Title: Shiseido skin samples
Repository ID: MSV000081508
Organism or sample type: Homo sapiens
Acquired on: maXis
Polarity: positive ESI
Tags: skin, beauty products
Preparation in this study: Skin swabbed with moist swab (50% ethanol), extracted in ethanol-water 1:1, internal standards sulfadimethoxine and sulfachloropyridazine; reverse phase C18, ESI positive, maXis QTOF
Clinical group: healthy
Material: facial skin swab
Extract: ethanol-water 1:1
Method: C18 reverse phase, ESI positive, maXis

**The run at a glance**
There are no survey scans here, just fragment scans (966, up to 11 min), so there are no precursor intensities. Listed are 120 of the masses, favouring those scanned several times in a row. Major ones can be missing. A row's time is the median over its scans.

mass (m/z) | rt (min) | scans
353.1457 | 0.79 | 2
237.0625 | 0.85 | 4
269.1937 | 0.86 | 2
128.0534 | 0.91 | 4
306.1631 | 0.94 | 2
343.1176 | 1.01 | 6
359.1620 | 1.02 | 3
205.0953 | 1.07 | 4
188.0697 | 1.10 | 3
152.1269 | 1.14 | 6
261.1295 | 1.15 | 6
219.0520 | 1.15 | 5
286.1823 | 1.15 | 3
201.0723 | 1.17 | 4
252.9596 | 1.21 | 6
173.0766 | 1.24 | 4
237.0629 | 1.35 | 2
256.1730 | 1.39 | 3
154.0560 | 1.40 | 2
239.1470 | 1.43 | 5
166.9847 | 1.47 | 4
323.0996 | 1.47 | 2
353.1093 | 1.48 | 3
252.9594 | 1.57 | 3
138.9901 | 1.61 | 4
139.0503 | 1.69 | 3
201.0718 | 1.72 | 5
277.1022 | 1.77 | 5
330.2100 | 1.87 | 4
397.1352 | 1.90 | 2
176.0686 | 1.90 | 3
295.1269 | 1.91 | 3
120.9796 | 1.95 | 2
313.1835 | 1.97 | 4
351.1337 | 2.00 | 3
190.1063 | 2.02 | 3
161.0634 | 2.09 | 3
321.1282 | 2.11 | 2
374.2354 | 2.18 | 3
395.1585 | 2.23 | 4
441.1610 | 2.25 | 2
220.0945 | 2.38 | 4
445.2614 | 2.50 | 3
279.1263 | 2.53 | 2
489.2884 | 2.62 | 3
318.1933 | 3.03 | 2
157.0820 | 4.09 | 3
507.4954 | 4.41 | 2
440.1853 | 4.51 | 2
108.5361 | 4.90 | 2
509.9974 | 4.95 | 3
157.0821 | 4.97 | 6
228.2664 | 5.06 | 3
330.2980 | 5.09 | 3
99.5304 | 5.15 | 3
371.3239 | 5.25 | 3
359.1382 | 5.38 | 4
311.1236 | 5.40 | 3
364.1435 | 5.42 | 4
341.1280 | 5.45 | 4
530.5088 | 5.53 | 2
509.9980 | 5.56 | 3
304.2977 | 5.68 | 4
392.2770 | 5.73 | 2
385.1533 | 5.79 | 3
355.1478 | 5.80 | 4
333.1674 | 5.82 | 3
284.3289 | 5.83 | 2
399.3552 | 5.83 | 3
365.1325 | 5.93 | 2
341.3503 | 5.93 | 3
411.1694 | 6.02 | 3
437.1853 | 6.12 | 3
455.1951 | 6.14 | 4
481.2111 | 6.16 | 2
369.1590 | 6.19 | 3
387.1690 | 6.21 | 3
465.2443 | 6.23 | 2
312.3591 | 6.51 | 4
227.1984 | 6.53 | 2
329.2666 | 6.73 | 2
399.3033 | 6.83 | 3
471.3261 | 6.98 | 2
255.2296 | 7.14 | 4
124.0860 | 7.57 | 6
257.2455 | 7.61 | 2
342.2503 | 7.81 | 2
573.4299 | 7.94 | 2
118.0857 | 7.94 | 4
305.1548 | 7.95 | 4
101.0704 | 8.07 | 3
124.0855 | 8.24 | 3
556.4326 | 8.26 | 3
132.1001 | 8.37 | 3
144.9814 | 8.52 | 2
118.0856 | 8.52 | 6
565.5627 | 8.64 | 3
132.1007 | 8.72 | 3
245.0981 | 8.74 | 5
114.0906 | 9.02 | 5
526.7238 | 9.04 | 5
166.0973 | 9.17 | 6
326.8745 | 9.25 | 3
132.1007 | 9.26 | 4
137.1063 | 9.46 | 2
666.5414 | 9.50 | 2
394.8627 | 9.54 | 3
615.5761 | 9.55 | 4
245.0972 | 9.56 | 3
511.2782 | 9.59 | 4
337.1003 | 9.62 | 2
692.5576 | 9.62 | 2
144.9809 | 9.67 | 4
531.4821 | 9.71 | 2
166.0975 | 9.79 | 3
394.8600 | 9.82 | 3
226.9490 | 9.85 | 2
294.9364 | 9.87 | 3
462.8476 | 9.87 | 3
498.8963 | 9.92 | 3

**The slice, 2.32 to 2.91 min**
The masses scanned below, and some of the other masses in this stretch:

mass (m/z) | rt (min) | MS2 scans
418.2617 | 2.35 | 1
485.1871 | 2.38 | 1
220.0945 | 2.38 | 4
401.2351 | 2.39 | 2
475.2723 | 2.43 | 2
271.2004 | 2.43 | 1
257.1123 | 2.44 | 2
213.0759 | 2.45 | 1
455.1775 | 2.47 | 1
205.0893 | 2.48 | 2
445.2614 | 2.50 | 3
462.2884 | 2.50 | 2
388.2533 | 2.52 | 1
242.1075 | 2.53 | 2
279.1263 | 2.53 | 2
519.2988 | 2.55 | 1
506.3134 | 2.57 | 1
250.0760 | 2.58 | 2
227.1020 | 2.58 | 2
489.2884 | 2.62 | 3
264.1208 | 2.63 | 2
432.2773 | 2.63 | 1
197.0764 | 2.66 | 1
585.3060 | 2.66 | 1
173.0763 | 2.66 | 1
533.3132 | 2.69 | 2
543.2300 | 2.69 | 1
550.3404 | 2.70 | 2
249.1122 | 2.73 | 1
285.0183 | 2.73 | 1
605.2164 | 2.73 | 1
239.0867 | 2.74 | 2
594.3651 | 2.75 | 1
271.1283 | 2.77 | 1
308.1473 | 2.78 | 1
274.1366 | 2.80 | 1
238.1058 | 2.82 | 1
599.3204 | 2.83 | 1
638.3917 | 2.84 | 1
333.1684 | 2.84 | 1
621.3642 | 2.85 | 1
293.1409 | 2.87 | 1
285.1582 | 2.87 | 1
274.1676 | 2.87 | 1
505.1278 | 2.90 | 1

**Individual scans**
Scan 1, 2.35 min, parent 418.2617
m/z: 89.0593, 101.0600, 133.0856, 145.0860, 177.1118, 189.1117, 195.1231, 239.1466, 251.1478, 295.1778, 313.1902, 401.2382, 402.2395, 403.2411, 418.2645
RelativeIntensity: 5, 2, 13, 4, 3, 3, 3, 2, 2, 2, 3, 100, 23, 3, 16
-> Ion formula probably C17H40NO10+. This ion alone may not settle the call. Confidence 0.64.
Fragment ions:
- 418.2645 = C17H40NO10+ precursor
- 401.2382 = C17H37O10+
- 145.0860 = C7H13O3+
- 133.0856 = C6H13O3+
- 89.0593 = C4H9O2+

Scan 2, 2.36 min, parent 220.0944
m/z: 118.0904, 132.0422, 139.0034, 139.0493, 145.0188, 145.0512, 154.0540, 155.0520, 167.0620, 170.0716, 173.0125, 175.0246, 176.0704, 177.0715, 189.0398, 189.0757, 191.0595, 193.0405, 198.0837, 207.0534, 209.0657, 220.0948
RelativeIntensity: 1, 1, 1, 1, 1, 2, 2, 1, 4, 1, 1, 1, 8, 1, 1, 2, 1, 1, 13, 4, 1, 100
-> Ion formula probably C12H14NO3+. This scan alone may not settle the call.

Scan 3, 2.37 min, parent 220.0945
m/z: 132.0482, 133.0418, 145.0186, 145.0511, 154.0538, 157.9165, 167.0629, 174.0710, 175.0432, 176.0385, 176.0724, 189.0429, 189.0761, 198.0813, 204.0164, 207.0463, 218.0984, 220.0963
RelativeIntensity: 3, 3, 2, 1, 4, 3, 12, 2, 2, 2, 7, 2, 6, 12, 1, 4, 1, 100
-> Ion formula probably C12H14NO3+. This scan alone may not settle the call.

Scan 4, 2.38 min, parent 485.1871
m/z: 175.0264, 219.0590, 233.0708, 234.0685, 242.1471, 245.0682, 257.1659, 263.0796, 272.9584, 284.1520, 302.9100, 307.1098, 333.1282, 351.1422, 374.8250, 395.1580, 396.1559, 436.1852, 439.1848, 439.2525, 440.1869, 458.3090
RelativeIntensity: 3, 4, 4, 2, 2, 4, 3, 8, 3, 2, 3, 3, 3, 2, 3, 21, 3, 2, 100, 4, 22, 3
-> Losses from the precursor: CH2O2 to 439.1848. Ranked ion formulas (unconfirmed): C25H29N2O8+, score 0.09.

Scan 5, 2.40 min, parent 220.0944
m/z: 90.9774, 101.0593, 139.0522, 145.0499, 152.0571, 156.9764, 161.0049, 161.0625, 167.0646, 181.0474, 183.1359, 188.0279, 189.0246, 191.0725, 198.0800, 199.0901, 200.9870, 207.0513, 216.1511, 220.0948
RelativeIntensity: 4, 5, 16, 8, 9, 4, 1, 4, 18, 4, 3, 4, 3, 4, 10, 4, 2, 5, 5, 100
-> Ion formula probably C12H14NO3+. This scan alone may not settle the call.

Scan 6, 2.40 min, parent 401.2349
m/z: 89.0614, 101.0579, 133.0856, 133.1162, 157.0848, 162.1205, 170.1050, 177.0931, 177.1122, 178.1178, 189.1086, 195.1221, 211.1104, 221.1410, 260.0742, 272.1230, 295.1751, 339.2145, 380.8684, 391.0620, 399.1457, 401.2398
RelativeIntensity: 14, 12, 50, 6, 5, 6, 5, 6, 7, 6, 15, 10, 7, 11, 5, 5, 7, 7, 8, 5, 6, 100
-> Ion C17H37O10+, likely [M+H]+ of C17H36O10; structure open. This scan alone may not settle the call. Confidence 0.91.
Fragment ions:
- 401.2398 = C17H37O10+ precursor
- 295.1751 = C13H27O7+
- 221.1410 = C10H21O5+
- 211.1104 = C15H15O+
- 195.1221 = C8H19O5+
- 177.1122 = C8H17O4+
- 177.0931 = C11H13O2+
- 157.0848 = C8H13O3+
- 133.0856 = C6H13O3+
- 89.0614 = C4H9O2+

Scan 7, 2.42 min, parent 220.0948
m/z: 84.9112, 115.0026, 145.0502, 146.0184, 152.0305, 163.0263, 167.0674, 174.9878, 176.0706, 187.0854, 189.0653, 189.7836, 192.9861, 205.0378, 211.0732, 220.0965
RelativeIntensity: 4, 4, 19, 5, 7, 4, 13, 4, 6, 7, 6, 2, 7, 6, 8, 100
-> Ion formula probably C12H14NO3+. This scan alone may not settle the call.

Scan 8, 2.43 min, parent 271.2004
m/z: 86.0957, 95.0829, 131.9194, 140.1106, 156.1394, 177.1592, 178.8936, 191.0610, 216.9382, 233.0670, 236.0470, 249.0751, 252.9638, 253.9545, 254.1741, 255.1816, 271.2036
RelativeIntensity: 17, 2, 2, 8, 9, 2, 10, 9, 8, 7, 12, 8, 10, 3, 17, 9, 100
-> Ion formula C14H27N2O3+; adduct and structure open. This scan alone may not settle the call.

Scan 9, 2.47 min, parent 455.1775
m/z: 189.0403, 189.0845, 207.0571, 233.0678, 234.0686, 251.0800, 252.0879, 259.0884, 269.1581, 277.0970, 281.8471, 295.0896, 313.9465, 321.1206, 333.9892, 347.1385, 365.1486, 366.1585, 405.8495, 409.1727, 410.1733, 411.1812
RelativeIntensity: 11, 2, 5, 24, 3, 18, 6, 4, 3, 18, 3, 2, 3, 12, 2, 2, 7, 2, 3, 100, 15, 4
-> Reads as metal adduct ion. Confidence 0.56.

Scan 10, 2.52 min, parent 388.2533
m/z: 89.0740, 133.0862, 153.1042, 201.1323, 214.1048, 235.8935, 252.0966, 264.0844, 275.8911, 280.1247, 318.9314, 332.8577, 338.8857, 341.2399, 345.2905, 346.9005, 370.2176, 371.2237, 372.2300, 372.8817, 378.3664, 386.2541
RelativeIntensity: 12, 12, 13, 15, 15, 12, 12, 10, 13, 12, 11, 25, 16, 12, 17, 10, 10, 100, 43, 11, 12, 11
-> Ion formula C16H38NO9+; adduct and structure open. This scan alone may not settle the call. Some main peaks are unassigned, so the spectrum may be mixed.

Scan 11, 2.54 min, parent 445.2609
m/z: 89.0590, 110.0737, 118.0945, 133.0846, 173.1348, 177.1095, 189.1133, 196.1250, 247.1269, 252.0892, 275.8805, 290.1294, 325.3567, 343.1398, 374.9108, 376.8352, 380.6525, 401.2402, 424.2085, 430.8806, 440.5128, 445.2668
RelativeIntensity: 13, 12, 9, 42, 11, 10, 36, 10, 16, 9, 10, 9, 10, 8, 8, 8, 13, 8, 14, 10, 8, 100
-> Ion formula C19H41O11+; adduct and structure open. This scan alone may not settle the call.

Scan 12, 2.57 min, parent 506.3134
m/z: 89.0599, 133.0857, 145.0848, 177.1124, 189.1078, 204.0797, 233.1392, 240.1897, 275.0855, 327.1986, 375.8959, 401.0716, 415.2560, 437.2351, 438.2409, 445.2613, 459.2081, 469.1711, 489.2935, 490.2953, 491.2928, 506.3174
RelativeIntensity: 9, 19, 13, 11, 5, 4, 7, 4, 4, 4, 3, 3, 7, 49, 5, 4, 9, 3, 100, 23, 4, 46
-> Ion C21H48NO12+, likely [M+NH4]+ of C21H44O12; structure open. Confidence 0.83. Likely class: Glycerolipids. This scan alone may not settle the call.
Fragment ions:
- 506.3174 = C21H48NO12+ precursor
- 489.2935 = C21H45O12+
- 445.2613 = C19H41O11+
- 415.2560 = C18H39O10+
- 327.1986 = C14H31O8+
- 233.1392 = C11H21O5+
- 204.0797 = C15H10N+
- 177.1124 = C8H17O4+
- 145.0848 = C7H13O3+
- 133.0857 = C6H13O3+
- 89.0599 = C4H9O2+

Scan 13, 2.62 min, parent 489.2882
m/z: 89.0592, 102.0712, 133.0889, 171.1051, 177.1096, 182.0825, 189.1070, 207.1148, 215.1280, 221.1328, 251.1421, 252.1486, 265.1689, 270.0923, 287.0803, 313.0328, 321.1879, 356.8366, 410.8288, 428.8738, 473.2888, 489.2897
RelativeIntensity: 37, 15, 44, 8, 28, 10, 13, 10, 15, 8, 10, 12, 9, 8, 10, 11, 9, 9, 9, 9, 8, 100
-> Appears at about the same time as scan 12, and the two masses fit one molecule, C21H44O12, as [M+NH4]+ there and [M+H]+ here. So this ion is probably C21H45O12+.

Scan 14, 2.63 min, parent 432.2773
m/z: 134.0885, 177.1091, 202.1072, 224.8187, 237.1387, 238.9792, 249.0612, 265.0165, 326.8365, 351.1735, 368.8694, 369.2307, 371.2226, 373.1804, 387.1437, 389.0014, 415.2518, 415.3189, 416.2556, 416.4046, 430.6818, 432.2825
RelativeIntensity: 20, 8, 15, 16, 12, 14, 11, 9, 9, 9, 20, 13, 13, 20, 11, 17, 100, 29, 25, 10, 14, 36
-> Ion formula probably C18H42NO10+. This scan alone may not settle the call. Some main peaks are unassigned, so the spectrum may be mixed.

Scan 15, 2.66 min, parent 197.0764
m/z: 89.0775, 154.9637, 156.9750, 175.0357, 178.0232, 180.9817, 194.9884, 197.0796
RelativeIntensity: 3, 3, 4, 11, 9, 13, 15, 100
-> Ion formula probably C8H14NaO4+. This ion alone may not settle the call.

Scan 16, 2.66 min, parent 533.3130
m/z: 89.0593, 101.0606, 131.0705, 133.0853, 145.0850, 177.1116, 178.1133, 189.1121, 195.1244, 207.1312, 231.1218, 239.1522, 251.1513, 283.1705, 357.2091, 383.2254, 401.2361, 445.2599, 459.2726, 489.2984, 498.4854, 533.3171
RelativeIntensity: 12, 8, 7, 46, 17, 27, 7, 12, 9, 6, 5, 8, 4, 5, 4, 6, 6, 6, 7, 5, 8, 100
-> Ion C23H49O13+, likely [M+H]+ of C23H48O13; structure open. Confidence 0.76.
Fragment ions:
- 533.3171 = C23H49O13+ precursor
- 445.2599 = C19H41O11+
- 401.2361 = C17H37O10+
- 383.2254 = C17H35O9+
- 357.2091 = C15H33O9+
- 283.1705 = C19H23O2+
- 251.1513 = C11H23O6+
- 231.1218 = C11H19O5+
- 195.1244 = C8H19O5+
- 189.1121 = C9H17O4+
- 177.1116 = C8H17O4+
- 145.0850 = C7H13O3+
- 133.0853 = C6H13O3+
- 131.0705 = C6H11O3+
- 101.0606 = C5H9O2+
- 89.0593 = C4H9O2+
Ranked candidates for C23H48O13 [M+H]+:
- OCCOCCOCCOCCOCCOCC(O)COCCOCCOCCOCCOCCO (in silico) 5%
- OCCOCCOCCOCCOCCOCCOCC(O)COCCOCCOCCOCCO (in silico) 3%
- OCCOCCOCCOCC(COCCOCCO)(COCCOCCO)COCCOCCO 3%
- other 89%

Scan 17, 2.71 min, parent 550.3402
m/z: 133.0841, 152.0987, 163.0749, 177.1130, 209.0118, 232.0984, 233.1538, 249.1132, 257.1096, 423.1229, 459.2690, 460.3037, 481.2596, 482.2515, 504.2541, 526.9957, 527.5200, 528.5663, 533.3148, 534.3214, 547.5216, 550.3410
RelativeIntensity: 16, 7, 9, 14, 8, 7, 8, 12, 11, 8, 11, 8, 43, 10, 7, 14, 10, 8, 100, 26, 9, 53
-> Elutes with scan 16, and the two masses fit one molecule, C23H48O13, as [M+H]+ there and [M+NH4]+ here. That would make the ion C23H52NO13+.
Fragment ions:
- 550.3410 = C23H52NO13+ precursor
- 533.3148 = C23H49O13+
- 249.1132 = C14H17O4+
- 233.1538 = C15H21O2+
- 232.0984 = C13H14NO3+
- 177.1130 = C8H17O4+
- 163.0749 = C10H11O2+
- 133.0841 = C6H13O3+
Ranked candidates for C23H48O13 [M+NH4]+:
- OCCOCCOCCOCCOCCOCC(O)COCCOCCOCCOCCOCCO (in silico) 7%
- OCCOCCOCCOCCOCCOCCOCC(O)COCCOCCOCCOCCO (in silico) 4%
- other 89%

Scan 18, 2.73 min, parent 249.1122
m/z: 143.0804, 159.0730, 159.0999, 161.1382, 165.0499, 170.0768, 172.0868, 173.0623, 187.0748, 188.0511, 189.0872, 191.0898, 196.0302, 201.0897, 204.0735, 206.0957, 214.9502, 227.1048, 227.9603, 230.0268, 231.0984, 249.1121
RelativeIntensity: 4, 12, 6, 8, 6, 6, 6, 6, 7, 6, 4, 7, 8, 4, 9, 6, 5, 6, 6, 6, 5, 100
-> Ion formula C14H17O4+; adduct and structure open. This scan alone may not settle the call.

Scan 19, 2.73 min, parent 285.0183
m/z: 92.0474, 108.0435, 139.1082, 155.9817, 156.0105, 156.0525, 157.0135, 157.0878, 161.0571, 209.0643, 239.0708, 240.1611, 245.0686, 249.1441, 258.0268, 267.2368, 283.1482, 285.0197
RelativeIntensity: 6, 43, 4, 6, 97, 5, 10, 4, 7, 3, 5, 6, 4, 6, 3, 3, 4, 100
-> Tentatively Sulfaclozine, Nc1ccc(S(=O)(=O)Nc2cncc(Cl)n2)cc1 or a related isomer (C10H9ClN4O2S, [M+H]+). Confidence 0.60.
Fragment ions:
- 285.0197 = C10H10ClN4O2S+ precursor
- 156.0105 = C6H6NO2S+
- 108.0435 = C6H6NO+

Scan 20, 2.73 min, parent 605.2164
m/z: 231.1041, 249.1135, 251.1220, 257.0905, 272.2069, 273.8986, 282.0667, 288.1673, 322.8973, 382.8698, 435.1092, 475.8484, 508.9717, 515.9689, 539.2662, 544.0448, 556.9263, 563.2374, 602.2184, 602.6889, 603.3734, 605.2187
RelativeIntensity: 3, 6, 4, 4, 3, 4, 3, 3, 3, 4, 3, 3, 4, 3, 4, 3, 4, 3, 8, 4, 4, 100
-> Ion formula probably C28H38NaO13+. This scan alone may not settle the call.

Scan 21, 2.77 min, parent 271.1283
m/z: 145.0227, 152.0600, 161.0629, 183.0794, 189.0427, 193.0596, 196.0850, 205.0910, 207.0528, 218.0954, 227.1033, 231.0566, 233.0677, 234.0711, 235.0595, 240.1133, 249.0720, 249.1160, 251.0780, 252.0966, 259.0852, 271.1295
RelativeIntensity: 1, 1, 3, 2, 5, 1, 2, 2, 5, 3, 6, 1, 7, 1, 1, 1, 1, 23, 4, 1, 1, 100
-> Likely calcium adduct ion: CaC9H24N2O3Na+. Confidence 0.55.

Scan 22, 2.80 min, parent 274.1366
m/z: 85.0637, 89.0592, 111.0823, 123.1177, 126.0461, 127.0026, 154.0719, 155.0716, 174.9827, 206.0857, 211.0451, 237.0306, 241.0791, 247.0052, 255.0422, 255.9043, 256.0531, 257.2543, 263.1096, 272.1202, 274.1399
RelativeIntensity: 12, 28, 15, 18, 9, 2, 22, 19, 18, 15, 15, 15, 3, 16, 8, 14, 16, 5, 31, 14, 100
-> Low-mass fragments fit 111.0823 C7H11O+, 89.0592 C4H9O2+.

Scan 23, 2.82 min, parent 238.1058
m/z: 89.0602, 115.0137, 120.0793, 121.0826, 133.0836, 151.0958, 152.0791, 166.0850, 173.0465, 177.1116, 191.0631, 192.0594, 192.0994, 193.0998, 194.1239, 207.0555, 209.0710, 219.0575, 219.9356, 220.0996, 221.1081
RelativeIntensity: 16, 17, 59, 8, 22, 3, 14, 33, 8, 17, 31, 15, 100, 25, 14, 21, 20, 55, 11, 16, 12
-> Ion formula probably C12H16NO4+.

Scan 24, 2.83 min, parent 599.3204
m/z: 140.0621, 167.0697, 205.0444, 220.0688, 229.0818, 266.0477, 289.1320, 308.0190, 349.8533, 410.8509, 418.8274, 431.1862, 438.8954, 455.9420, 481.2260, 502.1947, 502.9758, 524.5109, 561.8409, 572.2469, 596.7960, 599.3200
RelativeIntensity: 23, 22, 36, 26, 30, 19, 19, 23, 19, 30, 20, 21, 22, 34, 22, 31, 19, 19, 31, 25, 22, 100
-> Ion formula probably C25H52NaO14+. This ion alone may not settle the call. Some main peaks are unassigned, so the spectrum may be mixed.

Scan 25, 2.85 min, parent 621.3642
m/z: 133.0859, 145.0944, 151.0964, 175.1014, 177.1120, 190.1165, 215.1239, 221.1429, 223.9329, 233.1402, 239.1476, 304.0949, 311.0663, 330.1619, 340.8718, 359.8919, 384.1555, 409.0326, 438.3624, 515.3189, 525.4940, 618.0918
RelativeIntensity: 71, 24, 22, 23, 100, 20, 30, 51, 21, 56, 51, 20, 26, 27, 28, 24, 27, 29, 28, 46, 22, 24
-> Ion formula probably C27H57O15+. This ion alone may not settle the call.

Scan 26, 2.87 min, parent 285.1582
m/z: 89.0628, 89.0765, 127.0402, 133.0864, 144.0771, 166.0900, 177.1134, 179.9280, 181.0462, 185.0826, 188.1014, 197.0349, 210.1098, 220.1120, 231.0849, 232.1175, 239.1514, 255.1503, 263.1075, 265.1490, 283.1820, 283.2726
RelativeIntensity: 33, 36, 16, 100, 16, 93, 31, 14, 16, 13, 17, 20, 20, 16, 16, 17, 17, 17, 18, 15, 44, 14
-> Ion formula probably C17H21N2O2+. This scan alone may not settle the call. Some main peaks are unassigned, so the spectrum may be mixed.

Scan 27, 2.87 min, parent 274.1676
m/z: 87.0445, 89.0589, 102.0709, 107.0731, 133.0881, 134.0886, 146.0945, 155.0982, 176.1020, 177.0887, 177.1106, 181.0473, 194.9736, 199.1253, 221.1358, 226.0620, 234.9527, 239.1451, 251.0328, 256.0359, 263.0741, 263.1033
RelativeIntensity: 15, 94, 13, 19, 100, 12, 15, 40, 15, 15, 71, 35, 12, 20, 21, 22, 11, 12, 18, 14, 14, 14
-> Low-mass fragments fit 87.0445 C4H7O2+.

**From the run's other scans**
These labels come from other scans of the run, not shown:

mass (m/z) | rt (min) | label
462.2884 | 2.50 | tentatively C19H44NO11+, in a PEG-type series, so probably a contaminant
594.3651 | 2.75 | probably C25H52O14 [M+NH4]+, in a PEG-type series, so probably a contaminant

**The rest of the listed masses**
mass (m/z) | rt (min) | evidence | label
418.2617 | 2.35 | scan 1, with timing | probably [M+NH4]+ of the molecule that gives 401.2351 (C17H36O10), in a PEG-type series, so probably a contaminant
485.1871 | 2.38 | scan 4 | not assigned
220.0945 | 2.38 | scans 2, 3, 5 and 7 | tentatively C12H14NO3+, in a PEG-type series, so probably a contaminant
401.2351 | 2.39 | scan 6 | probably C17H36O10 [M+H]+, in a PEG-type series, so probably a contaminant
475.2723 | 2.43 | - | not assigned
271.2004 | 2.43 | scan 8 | probably C14H27N2O3+
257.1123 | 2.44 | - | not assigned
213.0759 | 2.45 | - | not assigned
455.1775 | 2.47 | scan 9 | probably a metal adduct ion
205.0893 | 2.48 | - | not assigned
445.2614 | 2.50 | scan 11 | probably C19H41O11+, in a PEG-type series, so probably a contaminant
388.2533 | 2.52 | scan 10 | probably C16H38NO9+ (the spectrum may be mixed)
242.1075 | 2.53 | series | likely an ethoxylated polymer, one of a series with steps of C2H4O
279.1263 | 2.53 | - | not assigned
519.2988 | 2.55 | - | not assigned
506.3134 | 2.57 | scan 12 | probably C21H44O12 [M+NH4]+, in a PEG-type series, so probably a contaminant
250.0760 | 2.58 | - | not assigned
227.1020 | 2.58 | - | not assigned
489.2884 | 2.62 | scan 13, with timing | probably [M+H]+ of the molecule that gives 506.3134 (C21H44O12), in a PEG-type series, so probably a contaminant
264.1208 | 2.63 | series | likely an ethoxylated polymer, one of a series with steps of C2H4O
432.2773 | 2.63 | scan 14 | tentatively C18H42NO10+ (the spectrum may be mixed)
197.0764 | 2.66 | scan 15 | tentatively C8H14NaO4+
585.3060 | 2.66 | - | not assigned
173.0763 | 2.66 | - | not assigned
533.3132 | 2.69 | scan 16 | probably C23H48O13 [M+H]+, in a PEG-type series, so probably a contaminant
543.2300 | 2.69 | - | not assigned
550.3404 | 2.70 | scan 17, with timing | probably [M+NH4]+ of the molecule that gives 533.3132 (C23H48O13), in a PEG-type series, so probably a contaminant
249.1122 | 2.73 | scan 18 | probably C14H17O4+
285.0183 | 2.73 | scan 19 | tentatively Sulfaclozine or an isomer, C10H9ClN4O2S [M+H]+, often an added standard
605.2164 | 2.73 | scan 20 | tentatively C28H38NaO13+
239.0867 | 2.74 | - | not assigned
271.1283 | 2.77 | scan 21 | probably a calcium adduct ion
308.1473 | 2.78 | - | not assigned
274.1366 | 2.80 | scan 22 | not assigned
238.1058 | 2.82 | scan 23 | tentatively C12H16NO4+
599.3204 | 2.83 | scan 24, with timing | probably [M+Na]+ of the molecule that gives 594.3651 (C25H52O14), in a PEG-type series, so probably a contaminant
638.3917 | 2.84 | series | likely an ethoxylated polymer, one of a series with steps of C2H4O
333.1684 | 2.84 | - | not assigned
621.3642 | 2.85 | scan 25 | tentatively C27H57O15+
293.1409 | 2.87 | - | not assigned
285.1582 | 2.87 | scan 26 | tentatively C17H21N2O2+ (the spectrum may be mixed)
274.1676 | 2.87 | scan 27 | not assigned
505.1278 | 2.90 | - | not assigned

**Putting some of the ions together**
- At 2.39 min, 2 masses probably come from one molecule, C17H36O10, in a PEG-type series, so probably a contaminant: 401.2351 [M+H]+ and 418.2617 [M+NH4]+.
- At 2.57 min, 2 masses probably come from one molecule, C21H44O12, in a PEG-type series, so probably a contaminant: 506.3134 [M+NH4]+ and 489.2884 [M+H]+.
- At 2.69 min, 2 masses probably come from one molecule, C23H48O13, in a PEG-type series, so probably a contaminant: 533.3132 [M+H]+ and 550.3404 [M+NH4]+.
- At 2.75 min, 2 masses probably come from one molecule, C25H52O14, in a PEG-type series, so probably a contaminant: 594.3651 [M+NH4]+ and 599.3204 [M+Na]+.